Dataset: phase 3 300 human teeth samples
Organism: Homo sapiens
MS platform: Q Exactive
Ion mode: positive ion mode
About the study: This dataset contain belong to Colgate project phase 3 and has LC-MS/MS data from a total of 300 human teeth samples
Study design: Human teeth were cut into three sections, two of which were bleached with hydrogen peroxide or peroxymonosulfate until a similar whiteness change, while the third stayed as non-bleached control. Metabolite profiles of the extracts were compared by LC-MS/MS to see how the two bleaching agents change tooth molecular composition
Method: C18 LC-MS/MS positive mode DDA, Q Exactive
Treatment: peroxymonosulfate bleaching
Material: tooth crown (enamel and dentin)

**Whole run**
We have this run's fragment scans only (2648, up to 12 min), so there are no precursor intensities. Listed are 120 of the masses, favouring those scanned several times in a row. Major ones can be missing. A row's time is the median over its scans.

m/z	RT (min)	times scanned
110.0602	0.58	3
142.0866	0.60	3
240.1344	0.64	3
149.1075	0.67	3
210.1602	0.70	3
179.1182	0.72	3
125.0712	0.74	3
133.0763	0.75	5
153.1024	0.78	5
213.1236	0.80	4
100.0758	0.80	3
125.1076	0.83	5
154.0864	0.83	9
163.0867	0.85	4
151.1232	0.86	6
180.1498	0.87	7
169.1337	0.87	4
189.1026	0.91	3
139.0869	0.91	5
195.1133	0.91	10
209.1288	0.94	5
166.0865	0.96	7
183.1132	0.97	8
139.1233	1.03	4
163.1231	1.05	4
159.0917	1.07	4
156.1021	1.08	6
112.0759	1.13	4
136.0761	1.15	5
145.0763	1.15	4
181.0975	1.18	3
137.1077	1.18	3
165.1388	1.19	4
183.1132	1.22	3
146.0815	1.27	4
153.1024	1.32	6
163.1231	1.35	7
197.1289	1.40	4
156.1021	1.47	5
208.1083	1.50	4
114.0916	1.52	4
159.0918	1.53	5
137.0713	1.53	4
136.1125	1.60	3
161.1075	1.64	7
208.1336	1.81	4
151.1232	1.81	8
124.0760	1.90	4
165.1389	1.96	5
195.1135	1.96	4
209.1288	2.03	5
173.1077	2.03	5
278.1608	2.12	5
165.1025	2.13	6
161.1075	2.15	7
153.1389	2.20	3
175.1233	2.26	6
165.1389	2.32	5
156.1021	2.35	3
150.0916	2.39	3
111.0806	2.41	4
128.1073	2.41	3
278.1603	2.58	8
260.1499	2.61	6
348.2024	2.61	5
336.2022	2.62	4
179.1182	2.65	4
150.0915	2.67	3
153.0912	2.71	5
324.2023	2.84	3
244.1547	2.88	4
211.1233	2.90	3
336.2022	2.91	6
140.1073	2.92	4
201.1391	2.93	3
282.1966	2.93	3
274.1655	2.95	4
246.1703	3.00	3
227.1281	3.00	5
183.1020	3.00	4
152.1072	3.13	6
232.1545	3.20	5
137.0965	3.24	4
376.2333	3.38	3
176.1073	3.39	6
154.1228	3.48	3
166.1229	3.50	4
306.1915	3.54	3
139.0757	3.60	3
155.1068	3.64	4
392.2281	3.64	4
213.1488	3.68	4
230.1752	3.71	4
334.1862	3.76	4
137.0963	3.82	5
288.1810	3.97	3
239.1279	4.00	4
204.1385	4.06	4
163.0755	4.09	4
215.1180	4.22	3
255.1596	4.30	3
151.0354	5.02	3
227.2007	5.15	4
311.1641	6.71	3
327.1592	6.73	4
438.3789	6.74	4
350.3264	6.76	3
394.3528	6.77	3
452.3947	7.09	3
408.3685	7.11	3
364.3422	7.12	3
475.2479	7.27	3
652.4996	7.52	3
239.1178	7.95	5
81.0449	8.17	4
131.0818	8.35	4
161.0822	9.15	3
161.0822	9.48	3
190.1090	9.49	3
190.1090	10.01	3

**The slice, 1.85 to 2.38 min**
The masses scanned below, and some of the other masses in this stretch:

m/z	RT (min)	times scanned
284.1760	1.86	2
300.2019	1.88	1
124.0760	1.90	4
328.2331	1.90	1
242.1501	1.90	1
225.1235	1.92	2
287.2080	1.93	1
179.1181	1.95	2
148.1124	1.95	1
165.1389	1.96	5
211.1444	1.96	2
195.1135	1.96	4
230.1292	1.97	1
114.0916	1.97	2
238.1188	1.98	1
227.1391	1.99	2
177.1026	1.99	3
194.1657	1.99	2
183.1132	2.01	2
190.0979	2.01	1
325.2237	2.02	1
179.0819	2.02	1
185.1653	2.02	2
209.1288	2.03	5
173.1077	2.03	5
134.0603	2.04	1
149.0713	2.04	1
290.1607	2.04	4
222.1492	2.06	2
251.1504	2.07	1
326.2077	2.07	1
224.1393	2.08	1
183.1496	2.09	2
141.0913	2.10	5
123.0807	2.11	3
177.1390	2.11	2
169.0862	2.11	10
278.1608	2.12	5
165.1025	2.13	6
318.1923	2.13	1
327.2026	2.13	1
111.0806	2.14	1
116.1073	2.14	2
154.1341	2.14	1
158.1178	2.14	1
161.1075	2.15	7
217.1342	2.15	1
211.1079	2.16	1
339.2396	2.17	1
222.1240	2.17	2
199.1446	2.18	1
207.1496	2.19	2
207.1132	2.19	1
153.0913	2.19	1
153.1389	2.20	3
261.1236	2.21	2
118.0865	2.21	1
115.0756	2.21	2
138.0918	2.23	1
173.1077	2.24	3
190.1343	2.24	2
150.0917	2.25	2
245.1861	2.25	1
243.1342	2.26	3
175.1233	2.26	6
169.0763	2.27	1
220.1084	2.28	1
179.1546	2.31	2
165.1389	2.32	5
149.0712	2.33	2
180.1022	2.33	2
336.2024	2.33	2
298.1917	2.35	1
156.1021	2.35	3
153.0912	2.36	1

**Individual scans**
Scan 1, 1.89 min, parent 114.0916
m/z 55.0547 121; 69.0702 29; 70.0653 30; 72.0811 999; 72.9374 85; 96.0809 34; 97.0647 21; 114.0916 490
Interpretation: Composition C6H12NO+; not identified further.
Peaks:
- 114.0916: C6H12NO+ precursor
- 72.0811: C4H10N+
- 55.0547: C4H7+

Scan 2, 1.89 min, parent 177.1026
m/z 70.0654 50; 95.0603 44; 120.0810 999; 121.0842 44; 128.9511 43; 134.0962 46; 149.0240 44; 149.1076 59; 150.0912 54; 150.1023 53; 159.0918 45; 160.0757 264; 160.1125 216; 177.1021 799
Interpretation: Composition C10H13N2O+; not identified further.
Peaks:
- 177.1021: C10H13N2O+ precursor
- 160.0757: C10H10NO+
- 159.0918: C10H11N2+
- 150.0912: C9H12NO+
- 149.1076: C9H13N2+
- 134.0962: C9H12N+
- 120.0810: C8H10N+
- 95.0603: C5H7N2+
- 70.0654: C4H8N+

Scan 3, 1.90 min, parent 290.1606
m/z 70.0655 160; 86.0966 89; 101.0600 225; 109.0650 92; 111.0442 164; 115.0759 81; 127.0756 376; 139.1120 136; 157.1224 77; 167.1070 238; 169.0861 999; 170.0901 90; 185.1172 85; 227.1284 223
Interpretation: Ion C13H24NO6+, likely [M+NH4]+ of C13H20O6; structure open.
Chance of each structure for C13H20O6 [M+NH4]+:
- 6,8-dioxotridecanedioic acid, O=C(O)CCCCC(=O)CC(=O)CCCCC(=O)O: 5%
- CCC1CC(=O)OC(C)CC(=O)OC(C)CC(=O)O1: 3%
- CC(C)(CC(=O)CC(=O)CC(C)(C)C(=O)O)C(=O)O (in silico): 3%
- other: 89%
Peaks:
- 227.1284: C12H19O4+
- 185.1172: C10H17O3+
- 169.0861: C9H13O3+
- 167.1070: C10H15O2+
- 157.1224: C9H17O2+
- 139.1120: C9H15O+
- 127.0756: C7H11O2+
- 115.0759: C6H11O2+
- 111.0442: C6H7O2+
- 109.0650: C7H9O+
- 101.0600: C5H9O2+

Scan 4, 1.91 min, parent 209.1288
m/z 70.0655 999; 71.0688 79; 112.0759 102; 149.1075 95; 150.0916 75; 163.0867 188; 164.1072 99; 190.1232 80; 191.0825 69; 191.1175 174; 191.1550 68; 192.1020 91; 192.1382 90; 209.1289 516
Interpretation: Composition C11H17N2O2+; not identified further.
Peaks:
- 209.1289: C11H17N2O2+ precursor
- 192.1020: C11H14NO2+
- 191.1175: C11H15N2O+
- 164.1072: C10H14NO+
- 163.0867: C9H11N2O+
- 150.0916: C9H12NO+
- 149.1075: C9H13N2+
- 112.0759: C6H10NO+
- 70.0655: C4H8N+

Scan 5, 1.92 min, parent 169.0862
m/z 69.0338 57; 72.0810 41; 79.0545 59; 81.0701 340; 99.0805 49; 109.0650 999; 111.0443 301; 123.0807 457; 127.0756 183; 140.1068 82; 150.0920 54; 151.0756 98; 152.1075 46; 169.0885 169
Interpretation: Composition C9H13O3+; not identified further.
Peaks:
- 151.0756: C9H11O2+
- 127.0756: C7H11O2+
- 111.0443: C6H7O2+
- 109.0650: C7H9O+
- 99.0805: C6H11O+
- 81.0701: C6H9+
- 79.0545: C6H7+
- 69.0338: C4H5O+

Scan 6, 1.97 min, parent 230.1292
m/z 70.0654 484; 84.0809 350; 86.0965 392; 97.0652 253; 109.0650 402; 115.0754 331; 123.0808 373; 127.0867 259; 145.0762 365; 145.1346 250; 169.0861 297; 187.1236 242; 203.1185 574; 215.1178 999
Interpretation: Best ion formula, uncertain: C13H16N3O+.
Peaks:
- 203.1185: C12H15N2O+
- 187.1236: C12H15N2+
- 145.0762: C9H9N2+
- 127.0867: C6H11N2O+
- 109.0650: C7H9O+
- 97.0652: C6H9O+
- 86.0965: C5H12N+
- 84.0809: C5H10N+
- 70.0654: C4H8N+

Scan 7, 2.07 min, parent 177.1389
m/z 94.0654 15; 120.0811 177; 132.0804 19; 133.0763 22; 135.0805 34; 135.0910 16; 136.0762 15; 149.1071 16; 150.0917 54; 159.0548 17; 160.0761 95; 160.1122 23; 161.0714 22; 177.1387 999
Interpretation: Best ion formula, uncertain: C11H17N2+.
Peaks:
- 177.1387: C11H17N2+ precursor
- 160.1122: C11H14N+
- 149.1071: C9H13N2+
- 135.0910: C8H11N2+
- 133.0763: C8H9N2+
- 132.0804: C9H10N+
- 120.0811: C8H10N+
- 94.0654: C6H8N+

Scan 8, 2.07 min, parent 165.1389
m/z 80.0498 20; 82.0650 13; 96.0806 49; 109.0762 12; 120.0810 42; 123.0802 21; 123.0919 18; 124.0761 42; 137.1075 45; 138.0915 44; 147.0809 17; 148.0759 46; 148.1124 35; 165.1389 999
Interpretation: Best ion formula, uncertain: C10H17N2+.
Peaks:
- 165.1389: C10H17N2+ precursor
- 148.1124: C10H14N+
- 137.1075: C8H13N2+
- 120.0810: C8H10N+
- 109.0762: C6H9N2+
- 96.0806: C6H10N+
- 82.0650: C5H8N+
- 80.0498: C5H6N+

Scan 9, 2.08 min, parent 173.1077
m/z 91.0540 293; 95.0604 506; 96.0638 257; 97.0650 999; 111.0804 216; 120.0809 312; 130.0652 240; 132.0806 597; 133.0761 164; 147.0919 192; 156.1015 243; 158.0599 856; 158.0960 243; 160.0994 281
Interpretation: Composition C11H13N2+; not identified further. A better scan would help confirm this.

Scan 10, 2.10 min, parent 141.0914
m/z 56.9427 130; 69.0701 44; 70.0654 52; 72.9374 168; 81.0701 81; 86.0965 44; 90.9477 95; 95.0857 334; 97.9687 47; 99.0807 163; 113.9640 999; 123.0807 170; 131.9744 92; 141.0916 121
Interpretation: Ion C8H13O2+, likely [M+H]+ of C8H12O2; structure open. Some main peaks are unassigned, so the spectrum may be mixed.

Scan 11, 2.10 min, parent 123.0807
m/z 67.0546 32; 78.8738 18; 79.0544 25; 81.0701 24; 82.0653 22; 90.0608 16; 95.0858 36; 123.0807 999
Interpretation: Ion C8H11O+, likely [M+H]+ of C8H10O; structure open.
Chance of each structure for C8H10O [M+H]+:
- 2-Phenylethanol, OCCc1ccccc1: 7%
- 2-Methylbenzyl alcohol, Cc1ccccc1CO: 4%
- 2,6-Xylenol, Cc1cccc(C)c1O: 4%
- 1-Phenylethanol, CC(O)c1ccccc1: 3%
- other: 82%
Peaks:
- 95.0858: C7H11+
- 81.0701: C6H9+
- 79.0544: C6H7+
- 67.0546: C5H7+

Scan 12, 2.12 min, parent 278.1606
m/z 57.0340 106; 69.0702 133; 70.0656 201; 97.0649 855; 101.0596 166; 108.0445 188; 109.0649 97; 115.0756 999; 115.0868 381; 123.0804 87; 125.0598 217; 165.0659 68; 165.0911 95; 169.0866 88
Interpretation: Composition C12H24NO6+; not identified further. A better scan would help confirm this.
Peaks:
- 169.0866: C9H13O3+
- 165.0911: C10H13O2+
- 125.0598: C7H9O2+
- 115.0756: C6H11O2+
- 109.0649: C7H9O+
- 101.0596: C5H9O2+
- 97.0649: C6H9O+
- 69.0702: C5H9+
- 57.0340: C3H5O+

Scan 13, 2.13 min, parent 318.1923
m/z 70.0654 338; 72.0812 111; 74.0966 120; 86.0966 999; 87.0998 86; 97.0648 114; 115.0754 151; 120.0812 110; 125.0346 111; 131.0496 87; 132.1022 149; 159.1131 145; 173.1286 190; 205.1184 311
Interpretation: Low-mass fragments fit 159.1131 C7H15N2O2+, 132.1022 C6H14NO2+, 125.0346 C5H5N2O2+, 115.0754 C6H11O2+, 97.0648 C6H9O+, 86.0966 C5H12N+, 74.0966 C4H12N+, 72.0812 C4H10N+, 70.0654 C4H8N+. Often a marker: 86.0966 (leucine or isoleucine immonium), 70.0654 (proline immonium); isomers are possible.

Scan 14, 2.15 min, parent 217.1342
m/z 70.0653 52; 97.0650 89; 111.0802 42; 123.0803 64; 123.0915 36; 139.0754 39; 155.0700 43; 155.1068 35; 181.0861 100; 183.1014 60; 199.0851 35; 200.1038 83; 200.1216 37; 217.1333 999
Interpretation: Best ion formula, uncertain: C13H17N2O+. A better scan would help confirm this.

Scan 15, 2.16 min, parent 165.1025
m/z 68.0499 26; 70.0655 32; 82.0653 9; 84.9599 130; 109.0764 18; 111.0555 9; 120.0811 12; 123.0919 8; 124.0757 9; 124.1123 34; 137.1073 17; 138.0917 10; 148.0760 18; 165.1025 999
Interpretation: Best ion formula, uncertain: C9H13N2O+.

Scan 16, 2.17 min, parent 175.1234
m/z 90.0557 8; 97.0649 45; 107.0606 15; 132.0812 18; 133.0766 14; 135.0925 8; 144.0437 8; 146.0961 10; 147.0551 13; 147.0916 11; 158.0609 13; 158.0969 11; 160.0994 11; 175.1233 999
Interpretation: Composition C11H15N2+; not identified further. A better scan would help confirm this.
Peaks:
- 175.1233: C11H15N2+ precursor
- 160.0994: C10H12N2+•
- 158.0969: C11H12N+
- 147.0916: C9H11N2+
- 146.0961: C10H12N+
- 135.0925: C8H11N2+
- 133.0766: C8H9N2+
- 132.0812: C9H10N+
- 107.0606: C6H7N2+

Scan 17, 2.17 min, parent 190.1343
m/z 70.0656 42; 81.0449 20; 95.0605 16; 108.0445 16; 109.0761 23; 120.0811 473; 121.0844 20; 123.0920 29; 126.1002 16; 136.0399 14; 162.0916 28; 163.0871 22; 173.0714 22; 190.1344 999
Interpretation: Ion C11H16N3+, likely [M+H]+ of C11H15N3; structure open. A better scan would help confirm this.
Peaks:
- 190.1344: C11H16N3+ precursor
- 120.0811: C8H10N+
- 109.0761: C6H9N2+
- 81.0449: C4H5N2+
- 70.0656: C4H8N+

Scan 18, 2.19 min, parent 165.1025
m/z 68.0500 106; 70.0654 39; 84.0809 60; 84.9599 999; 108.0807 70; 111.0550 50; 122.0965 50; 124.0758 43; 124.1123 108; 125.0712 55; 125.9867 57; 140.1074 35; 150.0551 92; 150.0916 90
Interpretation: Best ion formula, uncertain: C9H13N2O+. A better scan would help confirm this. Some main peaks are unassigned, so the spectrum may be mixed.

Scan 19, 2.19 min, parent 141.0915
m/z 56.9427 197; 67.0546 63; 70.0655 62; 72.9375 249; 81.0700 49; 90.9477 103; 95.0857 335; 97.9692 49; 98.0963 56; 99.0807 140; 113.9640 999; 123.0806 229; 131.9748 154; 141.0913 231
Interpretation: Ion C8H13O2+, likely [M+H]+ of C8H12O2; structure open. Some main peaks are unassigned, so the spectrum may be mixed.

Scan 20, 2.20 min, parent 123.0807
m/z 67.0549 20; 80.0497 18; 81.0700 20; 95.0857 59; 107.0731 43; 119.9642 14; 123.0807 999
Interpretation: Composition C8H11O+; not identified further. Possibly formed in the source.
Peaks:
- 95.0857: C7H11+
- 81.0700: C6H9+
- 67.0549: C5H7+

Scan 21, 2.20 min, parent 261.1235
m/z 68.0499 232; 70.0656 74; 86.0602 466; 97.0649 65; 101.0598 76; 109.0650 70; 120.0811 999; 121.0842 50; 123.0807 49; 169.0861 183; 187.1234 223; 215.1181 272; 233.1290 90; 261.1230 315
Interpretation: Composition C14H17N2O3+; not identified further. Likely class: Carboxylic acids and derivatives.
Peaks:
- 261.1230: C14H17N2O3+ precursor
- 233.1290: C13H17N2O2+
- 215.1181: C13H15N2O+
- 187.1234: C12H15N2+
- 169.0861: C9H13O3+
- 120.0811: C8H10N+
- 109.0650: C7H9O+
- 101.0598: C5H9O2+
- 97.0649: C6H9O+
- 86.0602: C4H8NO+
- 70.0656: C4H8N+
- 68.0499: C4H6N+

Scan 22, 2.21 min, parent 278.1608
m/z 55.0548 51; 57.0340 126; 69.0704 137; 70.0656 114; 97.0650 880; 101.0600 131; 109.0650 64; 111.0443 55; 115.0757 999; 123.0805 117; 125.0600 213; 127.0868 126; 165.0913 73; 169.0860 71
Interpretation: Ion C12H24NO6+, likely [M+NH4]+ of C12H20O6; structure open.
Peaks:
- 169.0860: C9H13O3+
- 165.0913: C10H13O2+
- 125.0600: C7H9O2+
- 115.0757: C6H11O2+
- 111.0443: C6H7O2+
- 109.0650: C7H9O+
- 101.0600: C5H9O2+
- 97.0650: C6H9O+
- 69.0704: C5H9+
- 57.0340: C3H5O+
- 55.0548: C4H7+

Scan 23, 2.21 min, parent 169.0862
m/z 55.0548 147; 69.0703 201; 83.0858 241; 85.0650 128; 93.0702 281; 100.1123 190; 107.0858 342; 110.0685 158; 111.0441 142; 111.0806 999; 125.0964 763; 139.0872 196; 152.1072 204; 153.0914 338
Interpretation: Losses from the precursor: CO2 to 125.0964, C3H2O3 to 83.0858. Low-mass fragments fit 153.0914 C9H13O2+, 139.0872 C7H11N2O+, 125.0964 C8H13O+, 111.0806 C7H11O+, 111.0441 C6H7O2+, 107.0858 C8H11+, 93.0702 C7H9+, 85.0650 C5H9O+, 83.0858 C6H11+, 69.0703 C5H9+, 55.0548 C4H7+.

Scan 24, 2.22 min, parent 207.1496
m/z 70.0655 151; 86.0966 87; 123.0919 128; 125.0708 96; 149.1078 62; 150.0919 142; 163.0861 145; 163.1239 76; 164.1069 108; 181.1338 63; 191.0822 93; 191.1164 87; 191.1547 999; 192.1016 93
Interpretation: Best ion formula, uncertain: C12H19N2O+. A better scan would help confirm this.

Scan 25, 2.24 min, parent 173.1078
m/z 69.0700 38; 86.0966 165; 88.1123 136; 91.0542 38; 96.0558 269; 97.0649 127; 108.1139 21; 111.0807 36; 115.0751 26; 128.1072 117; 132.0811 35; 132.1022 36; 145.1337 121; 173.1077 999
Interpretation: Comes out with scan 17, and the two masses fit one molecule, C11H15N3, as [M+H]+ there and [M+H-NH3]+ here. That would make the ion C11H13N2+.

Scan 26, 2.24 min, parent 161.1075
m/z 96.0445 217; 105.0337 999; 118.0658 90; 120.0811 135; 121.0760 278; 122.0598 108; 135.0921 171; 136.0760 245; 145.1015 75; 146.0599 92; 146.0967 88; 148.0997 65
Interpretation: Best ion formula, uncertain: C10H13N2+. A better scan would help confirm this. Some main peaks are unassigned, so the spectrum may be mixed.

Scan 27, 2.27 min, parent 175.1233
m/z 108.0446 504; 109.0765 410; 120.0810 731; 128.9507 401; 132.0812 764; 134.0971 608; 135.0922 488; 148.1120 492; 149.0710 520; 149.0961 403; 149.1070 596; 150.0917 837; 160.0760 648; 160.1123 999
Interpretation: Composition C11H15N2+; not identified further.

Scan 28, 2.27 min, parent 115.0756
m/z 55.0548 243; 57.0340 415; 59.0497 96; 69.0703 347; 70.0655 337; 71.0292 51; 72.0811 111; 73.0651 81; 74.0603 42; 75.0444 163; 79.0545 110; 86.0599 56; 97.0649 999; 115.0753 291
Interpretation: Losses from the precursor: H2O to 97.0649, 2 H2O to 79.0545, CH2O2 to 69.0703, C2H4O2 to 55.0548. Low-mass fragments fit 97.0649 C6H9O+, 86.0599 C4H8NO+, 75.0444 C3H7O2+, 73.0651 C4H9O+, 70.0655 C4H8N+, 69.0703 C5H9+, 59.0497 C3H7O+, 57.0340 C3H5O+, 55.0548 C4H7+. Often a marker: 70.0655 (proline immonium); isomers are possible.

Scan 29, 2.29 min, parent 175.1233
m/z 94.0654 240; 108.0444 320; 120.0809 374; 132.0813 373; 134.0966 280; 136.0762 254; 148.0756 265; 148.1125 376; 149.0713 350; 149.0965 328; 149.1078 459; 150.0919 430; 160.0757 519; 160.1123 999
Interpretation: Best ion formula, uncertain: C11H15N2+.

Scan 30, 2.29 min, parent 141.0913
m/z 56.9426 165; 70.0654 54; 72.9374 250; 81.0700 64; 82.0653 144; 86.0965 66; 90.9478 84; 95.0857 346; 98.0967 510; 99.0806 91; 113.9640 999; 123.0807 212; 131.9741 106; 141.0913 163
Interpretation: Ion C8H13O2+, likely [M+H]+ of C8H12O2; structure open. Some main peaks are unassigned, so the spectrum may be mixed.

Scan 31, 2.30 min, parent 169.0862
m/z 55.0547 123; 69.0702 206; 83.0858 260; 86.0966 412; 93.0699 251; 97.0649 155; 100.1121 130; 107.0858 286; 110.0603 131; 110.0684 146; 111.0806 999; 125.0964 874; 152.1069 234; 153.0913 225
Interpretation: Losses from the precursor: CO2 to 125.0964, C3H2O3 to 83.0858. Low-mass fragments fit 153.0913 C9H13O2+, 125.0964 C8H13O+, 111.0806 C7H11O+, 110.0603 C6H8NO+, 107.0858 C8H11+, 97.0649 C6H9O+, 93.0699 C7H9+, 83.0858 C6H11+, 69.0702 C5H9+, 55.0547 C4H7+.

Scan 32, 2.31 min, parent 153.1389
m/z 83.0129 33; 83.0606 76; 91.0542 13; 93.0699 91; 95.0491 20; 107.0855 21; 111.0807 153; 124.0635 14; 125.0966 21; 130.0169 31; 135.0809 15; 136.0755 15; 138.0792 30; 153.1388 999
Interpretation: Best ion formula, uncertain: C9H17N2+. A better scan would help confirm this.

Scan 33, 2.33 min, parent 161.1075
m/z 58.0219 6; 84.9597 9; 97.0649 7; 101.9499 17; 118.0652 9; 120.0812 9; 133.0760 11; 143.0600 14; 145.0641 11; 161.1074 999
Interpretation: Composition C10H13N2+; not identified further. A better scan would help confirm this.

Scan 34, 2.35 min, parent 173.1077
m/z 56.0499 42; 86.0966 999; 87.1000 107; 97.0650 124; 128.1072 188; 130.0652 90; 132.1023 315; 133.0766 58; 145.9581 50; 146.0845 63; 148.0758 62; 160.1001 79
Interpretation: Comes out with scan 17, and the two masses fit one molecule, C11H15N3, as [M+H]+ there and [M+H-NH3]+ here. So this ion is probably C11H13N2+.

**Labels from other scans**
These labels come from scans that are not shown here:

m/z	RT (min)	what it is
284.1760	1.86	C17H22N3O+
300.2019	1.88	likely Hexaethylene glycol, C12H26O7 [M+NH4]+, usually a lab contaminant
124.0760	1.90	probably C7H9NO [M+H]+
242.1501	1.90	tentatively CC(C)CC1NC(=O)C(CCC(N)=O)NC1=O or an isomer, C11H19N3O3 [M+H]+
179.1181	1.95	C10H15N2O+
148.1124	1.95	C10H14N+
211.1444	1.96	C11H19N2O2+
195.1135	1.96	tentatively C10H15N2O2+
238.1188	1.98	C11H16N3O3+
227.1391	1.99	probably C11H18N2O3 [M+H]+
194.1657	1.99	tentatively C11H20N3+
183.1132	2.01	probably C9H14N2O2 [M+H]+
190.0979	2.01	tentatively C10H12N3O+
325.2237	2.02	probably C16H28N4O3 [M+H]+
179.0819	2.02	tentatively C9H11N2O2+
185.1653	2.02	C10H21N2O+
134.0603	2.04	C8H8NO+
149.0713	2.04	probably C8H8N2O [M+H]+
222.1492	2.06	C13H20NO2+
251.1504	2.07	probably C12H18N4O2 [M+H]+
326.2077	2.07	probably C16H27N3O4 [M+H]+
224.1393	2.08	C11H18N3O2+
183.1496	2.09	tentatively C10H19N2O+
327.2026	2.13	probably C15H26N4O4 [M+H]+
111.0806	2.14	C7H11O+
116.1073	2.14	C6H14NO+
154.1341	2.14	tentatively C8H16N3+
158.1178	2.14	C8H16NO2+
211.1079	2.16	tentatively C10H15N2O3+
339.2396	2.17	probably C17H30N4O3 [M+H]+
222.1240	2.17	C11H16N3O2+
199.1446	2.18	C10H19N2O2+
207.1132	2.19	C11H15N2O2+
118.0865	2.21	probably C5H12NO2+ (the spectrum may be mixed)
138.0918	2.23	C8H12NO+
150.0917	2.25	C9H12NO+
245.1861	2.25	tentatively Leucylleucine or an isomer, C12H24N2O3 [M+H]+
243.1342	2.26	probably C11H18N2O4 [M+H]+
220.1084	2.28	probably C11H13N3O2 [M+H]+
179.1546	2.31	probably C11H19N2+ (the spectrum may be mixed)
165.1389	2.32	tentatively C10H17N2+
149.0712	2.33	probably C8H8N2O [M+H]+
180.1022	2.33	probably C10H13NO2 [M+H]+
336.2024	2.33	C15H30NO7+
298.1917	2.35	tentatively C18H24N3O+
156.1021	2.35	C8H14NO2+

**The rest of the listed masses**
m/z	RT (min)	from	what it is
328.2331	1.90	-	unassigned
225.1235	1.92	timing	probably [M+H-NH3]+ of the molecule that gives 242.1501 (tentatively CC(C)CC1NC(=O)C(CCC(N)=O)NC1=O or an isomer)
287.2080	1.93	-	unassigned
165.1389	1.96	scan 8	tentatively C10H17N2+
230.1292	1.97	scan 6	tentatively C13H16N3O+
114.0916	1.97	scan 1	C6H12NO+
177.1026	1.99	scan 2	C10H13N2O+
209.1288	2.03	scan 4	C11H17N2O2+
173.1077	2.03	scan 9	probably C11H13N2+
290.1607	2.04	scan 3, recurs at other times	probably C13H20O6 [M+NH4]+ (perhaps background, or a peak's tail)
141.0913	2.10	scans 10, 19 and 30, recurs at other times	probably C8H12O2 [M+H]+ (the spectrum may be mixed) (perhaps background, or a peak's tail)
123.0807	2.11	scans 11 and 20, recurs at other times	probably C8H10O [M+H]+ (perhaps background, or a peak's tail)
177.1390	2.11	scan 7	tentatively C11H17N2+
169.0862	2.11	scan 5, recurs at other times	C9H13O3+ (perhaps background, or a peak's tail)
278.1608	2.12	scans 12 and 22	probably C12H20O6 [M+NH4]+
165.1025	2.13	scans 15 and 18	tentatively C9H13N2O+
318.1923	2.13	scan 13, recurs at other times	unassigned (perhaps background, or a peak's tail)
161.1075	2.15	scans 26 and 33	tentatively C10H13N2+ (the spectrum may be mixed)
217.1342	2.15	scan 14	tentatively C13H17N2O+
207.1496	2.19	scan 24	tentatively C12H19N2O+
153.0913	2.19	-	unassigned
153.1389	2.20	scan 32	tentatively C9H17N2+
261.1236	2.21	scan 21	C14H17N2O3+
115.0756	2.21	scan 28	unassigned
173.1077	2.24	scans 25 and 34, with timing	probably [M+H-NH3]+ of the molecule that gives 190.1343 (C11H15N3)
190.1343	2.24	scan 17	probably C11H15N3 [M+H]+
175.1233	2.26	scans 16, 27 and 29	probably C11H15N2+
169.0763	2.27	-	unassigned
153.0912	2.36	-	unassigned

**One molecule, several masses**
- At 1.90 min, 2 masses probably come from one molecule, tentatively CC(C)CC1NC(=O)C(CCC(N)=O)NC1=O or an isomer (C11H19N3O3): 242.1501 [M+H]+ and 225.1235 [M+H-NH3]+.
- At 2.24 min, 2 masses probably come from one molecule, C11H15N3: 190.1343 [M+H]+ and 173.1077 [M+H-NH3]+.